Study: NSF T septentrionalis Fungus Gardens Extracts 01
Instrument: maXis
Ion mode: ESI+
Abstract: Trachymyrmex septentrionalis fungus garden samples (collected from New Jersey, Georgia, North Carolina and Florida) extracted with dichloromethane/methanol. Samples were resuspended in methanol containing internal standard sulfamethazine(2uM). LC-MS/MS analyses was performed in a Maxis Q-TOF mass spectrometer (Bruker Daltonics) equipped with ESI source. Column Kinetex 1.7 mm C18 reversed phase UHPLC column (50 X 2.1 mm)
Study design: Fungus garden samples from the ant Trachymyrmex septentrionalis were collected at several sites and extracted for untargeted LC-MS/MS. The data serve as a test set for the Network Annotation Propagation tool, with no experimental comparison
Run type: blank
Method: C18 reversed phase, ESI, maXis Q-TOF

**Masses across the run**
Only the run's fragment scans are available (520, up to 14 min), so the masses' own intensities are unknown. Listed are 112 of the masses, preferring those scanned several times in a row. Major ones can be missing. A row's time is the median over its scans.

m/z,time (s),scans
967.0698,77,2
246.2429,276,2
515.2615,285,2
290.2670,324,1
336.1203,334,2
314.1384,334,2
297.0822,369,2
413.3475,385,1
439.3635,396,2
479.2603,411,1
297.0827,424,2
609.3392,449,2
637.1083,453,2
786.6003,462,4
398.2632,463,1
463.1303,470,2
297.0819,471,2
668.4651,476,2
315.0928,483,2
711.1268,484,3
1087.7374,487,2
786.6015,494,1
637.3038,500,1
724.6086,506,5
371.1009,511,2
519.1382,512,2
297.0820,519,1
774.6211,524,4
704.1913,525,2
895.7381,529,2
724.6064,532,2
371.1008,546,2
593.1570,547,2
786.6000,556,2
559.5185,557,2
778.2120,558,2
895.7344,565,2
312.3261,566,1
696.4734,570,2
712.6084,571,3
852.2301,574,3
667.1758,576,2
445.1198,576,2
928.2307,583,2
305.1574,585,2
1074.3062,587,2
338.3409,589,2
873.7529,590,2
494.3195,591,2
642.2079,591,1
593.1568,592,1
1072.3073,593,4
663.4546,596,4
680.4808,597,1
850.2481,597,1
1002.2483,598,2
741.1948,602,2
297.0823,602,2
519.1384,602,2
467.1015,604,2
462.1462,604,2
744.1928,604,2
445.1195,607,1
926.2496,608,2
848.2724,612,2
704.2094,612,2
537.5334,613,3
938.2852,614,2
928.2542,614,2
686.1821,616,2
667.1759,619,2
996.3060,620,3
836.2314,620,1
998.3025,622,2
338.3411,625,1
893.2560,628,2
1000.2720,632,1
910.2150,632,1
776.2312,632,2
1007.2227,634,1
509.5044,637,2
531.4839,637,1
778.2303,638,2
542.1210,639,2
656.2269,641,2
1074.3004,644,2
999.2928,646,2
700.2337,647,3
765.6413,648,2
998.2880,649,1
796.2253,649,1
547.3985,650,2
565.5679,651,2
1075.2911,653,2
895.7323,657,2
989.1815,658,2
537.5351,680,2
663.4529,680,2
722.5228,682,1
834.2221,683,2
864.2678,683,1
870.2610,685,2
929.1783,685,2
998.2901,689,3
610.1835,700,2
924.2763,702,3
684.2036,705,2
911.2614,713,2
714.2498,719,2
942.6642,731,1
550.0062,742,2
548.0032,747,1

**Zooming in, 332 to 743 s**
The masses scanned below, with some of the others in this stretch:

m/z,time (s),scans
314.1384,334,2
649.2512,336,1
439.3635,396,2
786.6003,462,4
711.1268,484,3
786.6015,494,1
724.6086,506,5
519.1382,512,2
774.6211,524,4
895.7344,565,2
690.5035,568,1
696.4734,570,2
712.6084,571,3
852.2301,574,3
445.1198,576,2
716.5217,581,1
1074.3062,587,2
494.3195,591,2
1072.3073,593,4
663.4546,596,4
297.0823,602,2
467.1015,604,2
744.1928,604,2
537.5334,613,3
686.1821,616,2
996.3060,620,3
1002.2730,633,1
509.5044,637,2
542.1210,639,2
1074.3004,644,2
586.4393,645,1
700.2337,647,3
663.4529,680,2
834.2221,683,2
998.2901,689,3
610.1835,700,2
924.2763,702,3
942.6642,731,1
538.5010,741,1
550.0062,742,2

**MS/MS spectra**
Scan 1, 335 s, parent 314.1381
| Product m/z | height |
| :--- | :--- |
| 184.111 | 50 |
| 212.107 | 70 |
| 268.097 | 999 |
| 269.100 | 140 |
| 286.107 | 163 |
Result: Likely Coumarin 314, CCOC(=O)c1cc2cc3c4c(c2oc1=O)CCCN4CCC3 (C18H19NO4, [M+H]+).
Peaks:
  184.111 = C13H14N+
  212.107 = C14H14NO+
  268.097 = C16H14NO3+
  286.107 = C16H16NO4+
Candidates for C18H19NO4 [M+H]+, with the chance of each:
  Coumarin 314, CCOC(=O)c1cc2cc3c4c(c2oc1=O)CCCN4CCC3 (90%)
  other (10%)

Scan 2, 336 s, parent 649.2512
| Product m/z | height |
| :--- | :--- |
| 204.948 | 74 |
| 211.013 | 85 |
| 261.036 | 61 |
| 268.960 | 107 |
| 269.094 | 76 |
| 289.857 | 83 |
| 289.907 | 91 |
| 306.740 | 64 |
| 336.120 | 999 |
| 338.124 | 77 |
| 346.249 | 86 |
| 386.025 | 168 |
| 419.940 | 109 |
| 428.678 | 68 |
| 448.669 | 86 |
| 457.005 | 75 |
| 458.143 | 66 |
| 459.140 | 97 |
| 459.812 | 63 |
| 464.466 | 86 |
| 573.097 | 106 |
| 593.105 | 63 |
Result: Elutes with scan 1, and together they fit one molecule, C18H19NO4, as [M+H]+ there and [2M+Na]+ here. The ion is then C36H38N2NaO8+.
Peaks:
  269.094 = C18H14NaO+
  336.120 = C18H19NNaO4+
  459.140 = C25H24NaO7+

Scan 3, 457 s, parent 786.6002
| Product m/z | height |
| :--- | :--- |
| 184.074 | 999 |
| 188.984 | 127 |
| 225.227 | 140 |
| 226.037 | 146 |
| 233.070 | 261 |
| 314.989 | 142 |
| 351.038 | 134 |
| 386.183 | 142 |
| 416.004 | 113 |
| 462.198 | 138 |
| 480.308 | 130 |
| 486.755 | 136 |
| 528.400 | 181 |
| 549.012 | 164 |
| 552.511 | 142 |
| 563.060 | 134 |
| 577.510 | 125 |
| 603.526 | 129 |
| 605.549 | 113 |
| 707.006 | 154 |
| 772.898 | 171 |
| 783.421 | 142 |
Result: phosphatidylcholine; PC 36:2; C44H84NO8P; [M+H]+.
Peaks:
  184.074 = C5H15NO4P+
  386.183 = C19H31O6P+•
  480.308 = C23H47NO7P+
  528.400 = C26H59NO7P+
  605.549 = C39H73O4+

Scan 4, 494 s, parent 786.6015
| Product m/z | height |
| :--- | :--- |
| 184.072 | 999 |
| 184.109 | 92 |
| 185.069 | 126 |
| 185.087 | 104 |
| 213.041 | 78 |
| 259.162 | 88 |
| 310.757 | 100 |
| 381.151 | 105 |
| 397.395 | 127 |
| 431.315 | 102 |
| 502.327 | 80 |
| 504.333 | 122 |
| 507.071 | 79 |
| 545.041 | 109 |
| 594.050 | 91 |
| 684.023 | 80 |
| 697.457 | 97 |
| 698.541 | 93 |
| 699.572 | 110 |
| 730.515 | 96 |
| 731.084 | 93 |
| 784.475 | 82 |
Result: Lipid: PC 36:2 (C44H84NO8P, [M+H]+).
Peaks:
  184.072 = C5H15NO4P+
  184.109 = C6H19NO3P+
  185.069 = C8H11NO4+•
  431.315 = C27H43O4+
  502.327 = C26H49NO6P+

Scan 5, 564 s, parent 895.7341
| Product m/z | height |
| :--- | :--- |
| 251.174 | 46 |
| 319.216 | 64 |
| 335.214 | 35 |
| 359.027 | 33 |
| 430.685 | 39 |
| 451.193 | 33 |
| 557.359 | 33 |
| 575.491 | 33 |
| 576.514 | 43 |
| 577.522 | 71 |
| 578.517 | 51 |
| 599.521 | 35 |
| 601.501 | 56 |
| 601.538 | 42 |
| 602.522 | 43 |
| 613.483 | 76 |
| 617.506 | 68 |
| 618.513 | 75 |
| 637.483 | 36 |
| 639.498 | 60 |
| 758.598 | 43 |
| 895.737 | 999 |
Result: Best ion formula, uncertain: C55H100NaO7+. This ion alone may not settle the call.

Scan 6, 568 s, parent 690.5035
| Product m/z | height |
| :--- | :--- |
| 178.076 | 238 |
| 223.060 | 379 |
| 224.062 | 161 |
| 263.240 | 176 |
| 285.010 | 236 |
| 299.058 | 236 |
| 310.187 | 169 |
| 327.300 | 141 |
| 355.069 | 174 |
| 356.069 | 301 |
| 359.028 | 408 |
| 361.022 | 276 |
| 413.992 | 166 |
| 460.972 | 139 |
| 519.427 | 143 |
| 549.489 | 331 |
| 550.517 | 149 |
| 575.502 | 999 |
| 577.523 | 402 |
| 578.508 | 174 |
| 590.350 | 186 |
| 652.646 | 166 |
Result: Lipid: PE 32:1 (C37H72NO8P, [M+H]+). Sum composition; the individual chains are not resolved.
Peaks:
  223.060 = C11H11O5+
  549.489 = C35H65O4+
  550.517 = C35H68NO3+

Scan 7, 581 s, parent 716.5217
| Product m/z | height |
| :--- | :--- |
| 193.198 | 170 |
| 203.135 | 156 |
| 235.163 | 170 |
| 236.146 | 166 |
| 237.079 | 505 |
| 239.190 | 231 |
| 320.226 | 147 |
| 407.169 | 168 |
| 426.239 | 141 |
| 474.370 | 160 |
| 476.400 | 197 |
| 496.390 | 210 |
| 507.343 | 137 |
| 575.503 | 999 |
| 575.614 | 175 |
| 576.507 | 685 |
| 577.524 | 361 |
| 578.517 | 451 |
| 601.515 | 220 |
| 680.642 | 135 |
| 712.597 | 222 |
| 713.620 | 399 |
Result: PE 34:2, C39H74NO8P, [M+H]+; phosphatidylethanolamine by its class-specific fragments. Sum composition; the individual chains are not resolved.
Peaks:
  237.079 = C15H11NO2+•
  407.169 = C17H30NO8P+•
  474.370 = C26H53NO4P+
  496.390 = C29H55NO3P+
  507.343 = C26H52O7P+
  575.503 = C37H67O4+

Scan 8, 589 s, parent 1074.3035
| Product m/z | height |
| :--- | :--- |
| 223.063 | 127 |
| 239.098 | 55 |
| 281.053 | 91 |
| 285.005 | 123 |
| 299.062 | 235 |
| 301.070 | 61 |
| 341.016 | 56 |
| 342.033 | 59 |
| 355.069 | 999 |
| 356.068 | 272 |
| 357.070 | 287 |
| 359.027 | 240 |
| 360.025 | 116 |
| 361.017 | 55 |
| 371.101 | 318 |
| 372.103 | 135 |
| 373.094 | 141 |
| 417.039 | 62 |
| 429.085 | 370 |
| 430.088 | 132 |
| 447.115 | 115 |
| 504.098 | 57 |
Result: Likely siloxane background ion.

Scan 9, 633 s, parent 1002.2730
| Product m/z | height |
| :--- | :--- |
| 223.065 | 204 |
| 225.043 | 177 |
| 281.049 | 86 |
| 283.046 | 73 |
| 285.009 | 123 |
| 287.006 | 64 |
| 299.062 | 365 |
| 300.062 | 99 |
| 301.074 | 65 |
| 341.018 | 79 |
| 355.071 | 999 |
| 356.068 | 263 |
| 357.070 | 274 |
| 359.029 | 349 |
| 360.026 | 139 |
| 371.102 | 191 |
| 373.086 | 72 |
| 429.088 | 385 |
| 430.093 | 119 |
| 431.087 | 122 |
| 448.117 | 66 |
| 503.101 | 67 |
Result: Likely siloxane background ion.

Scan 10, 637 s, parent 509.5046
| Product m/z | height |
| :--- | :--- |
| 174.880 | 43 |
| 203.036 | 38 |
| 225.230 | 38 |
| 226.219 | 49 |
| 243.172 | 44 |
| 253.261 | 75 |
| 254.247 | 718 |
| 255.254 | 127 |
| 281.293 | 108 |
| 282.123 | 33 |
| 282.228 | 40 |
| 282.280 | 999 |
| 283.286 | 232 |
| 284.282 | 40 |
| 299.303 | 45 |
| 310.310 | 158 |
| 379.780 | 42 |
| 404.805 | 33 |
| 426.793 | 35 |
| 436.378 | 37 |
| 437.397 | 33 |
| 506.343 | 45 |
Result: C32H65N2O2+; most likely C32H64N2O2 as [M+H]+. No structure assigned. Likely class: Fatty Acyls.
Peaks:
  254.247 = C16H32NO+
  282.280 = C18H36NO+
  310.310 = C20H40NO+
Candidates for C32H64N2O2 [M+H]+, with the chance of each:
  N-[2-(tetradecanoylamino)ethyl]hexadecanamide, CCCCCCCCCCCCCCCC(=O)NCCNC(=O)CCCCCCCCCCCCC (50%)
  other (50%)

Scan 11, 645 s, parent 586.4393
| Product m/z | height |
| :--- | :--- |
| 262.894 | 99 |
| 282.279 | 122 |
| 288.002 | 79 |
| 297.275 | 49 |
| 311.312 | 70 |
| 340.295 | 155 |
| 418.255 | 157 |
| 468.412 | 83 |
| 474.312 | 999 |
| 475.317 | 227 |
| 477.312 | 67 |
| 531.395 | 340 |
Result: C36H61NO3P+; most likely C36H60NO3P as [M+H]+. No structure assigned. This scan alone may not settle the call.
Peaks:
  474.312 = C28H45NO3P+
  531.395 = C33H56O3P+

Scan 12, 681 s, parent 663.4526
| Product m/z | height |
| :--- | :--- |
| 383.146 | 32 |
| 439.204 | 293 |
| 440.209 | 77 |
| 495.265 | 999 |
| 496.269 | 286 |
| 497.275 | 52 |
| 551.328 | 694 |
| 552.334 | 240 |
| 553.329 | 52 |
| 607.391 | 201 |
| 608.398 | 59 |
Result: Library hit: Tris(2,4-di-tert-butylphenyl)phosphate; C42H63O4P; [M+H]+; CC(C)(C)c1ccc(OP(=O)(Oc2ccc(C(C)(C)C)cc2C(C)(C)C)Oc2ccc(C(C)(C)C)cc2C(C)(C)C)c(C(C)(C)C)c1. No standard was run, so an isomer is possible.
Peaks:
  439.204 = C26H32O4P+
  495.265 = C30H40O4P+
  551.328 = C34H48O4P+
  552.334 = C34H49O4P+•
  607.391 = C38H56O4P+

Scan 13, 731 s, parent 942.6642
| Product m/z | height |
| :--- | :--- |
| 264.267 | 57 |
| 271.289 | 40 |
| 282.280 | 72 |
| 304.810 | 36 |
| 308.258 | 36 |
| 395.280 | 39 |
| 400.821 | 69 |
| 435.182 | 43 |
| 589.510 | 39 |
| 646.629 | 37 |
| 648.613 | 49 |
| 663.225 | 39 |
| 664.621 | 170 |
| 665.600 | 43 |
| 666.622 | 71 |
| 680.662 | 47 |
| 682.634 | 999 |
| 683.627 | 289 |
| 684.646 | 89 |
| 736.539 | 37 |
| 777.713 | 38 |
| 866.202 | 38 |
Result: A weak lead: PI-Cer 42:0;O5, C48H96NO14P, [M+H]+.
Peaks:
  282.280 = C18H36NO+
  664.621 = C42H82NO4+
  665.600 = C42H82O3P+
  682.634 = C42H84NO5+
  684.646 = C42H86NO5+

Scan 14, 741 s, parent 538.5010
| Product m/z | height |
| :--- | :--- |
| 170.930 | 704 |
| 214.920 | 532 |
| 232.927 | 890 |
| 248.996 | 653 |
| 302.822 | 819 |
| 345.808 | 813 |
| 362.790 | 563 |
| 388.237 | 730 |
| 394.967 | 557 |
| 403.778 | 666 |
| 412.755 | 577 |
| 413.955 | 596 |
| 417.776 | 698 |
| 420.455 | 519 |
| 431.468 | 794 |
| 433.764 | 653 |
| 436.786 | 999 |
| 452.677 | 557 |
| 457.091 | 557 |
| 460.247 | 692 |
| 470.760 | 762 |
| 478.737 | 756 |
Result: Likely inorganic or metal-containing ion.

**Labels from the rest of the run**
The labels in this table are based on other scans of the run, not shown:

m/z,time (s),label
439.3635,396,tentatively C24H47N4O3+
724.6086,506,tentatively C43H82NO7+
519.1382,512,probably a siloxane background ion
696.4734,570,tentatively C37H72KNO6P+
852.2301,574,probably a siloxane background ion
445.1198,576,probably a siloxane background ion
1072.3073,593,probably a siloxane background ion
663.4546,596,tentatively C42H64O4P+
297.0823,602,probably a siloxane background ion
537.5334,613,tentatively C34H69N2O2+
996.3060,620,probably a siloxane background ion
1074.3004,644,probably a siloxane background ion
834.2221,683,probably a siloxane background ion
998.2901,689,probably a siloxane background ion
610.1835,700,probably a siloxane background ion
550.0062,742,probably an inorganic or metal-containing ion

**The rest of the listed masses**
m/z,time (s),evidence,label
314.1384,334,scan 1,"likely Coumarin 314, C18H19NO4 [M+H]+, usually a lab contaminant"
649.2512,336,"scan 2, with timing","probably [2M+Na]+ of the molecule that gives 314.1384 (likely Coumarin 314), usually a lab contaminant"
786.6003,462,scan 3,"PC 36:2, C44H84NO8P [M+H]+"
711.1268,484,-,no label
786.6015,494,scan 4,"PC 36:2, C44H84NO8P [M+H]+"
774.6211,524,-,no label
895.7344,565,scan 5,tentatively C55H100NaO7+
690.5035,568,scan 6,"PE 32:1, C37H72NO8P [M+H]+"
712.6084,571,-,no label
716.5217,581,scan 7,"PE 34:2, C39H74NO8P [M+H]+"
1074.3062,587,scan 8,probably a siloxane background ion
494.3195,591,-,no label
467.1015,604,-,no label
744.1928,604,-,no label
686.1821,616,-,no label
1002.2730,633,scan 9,probably a siloxane background ion
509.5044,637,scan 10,probably C32H64N2O2 [M+H]+
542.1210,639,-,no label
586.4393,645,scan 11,probably C36H60NO3P [M+H]+
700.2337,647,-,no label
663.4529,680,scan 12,"putatively Tris(2,4-di-tert-butylphenyl)phosphate, C42H63O4P [M+H]+, usually a lab contaminant"
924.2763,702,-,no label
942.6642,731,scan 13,"tentatively PI-Cer 42:0;O5, C48H96NO14P [M+H]+"
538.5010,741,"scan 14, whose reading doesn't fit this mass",no label

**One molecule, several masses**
- At 334 s, 2 masses probably come from one molecule, likely Coumarin 314 (C18H19NO4), usually a lab contaminant: 314.1384 [M+H]+ and 649.2512 [2M+Na]+.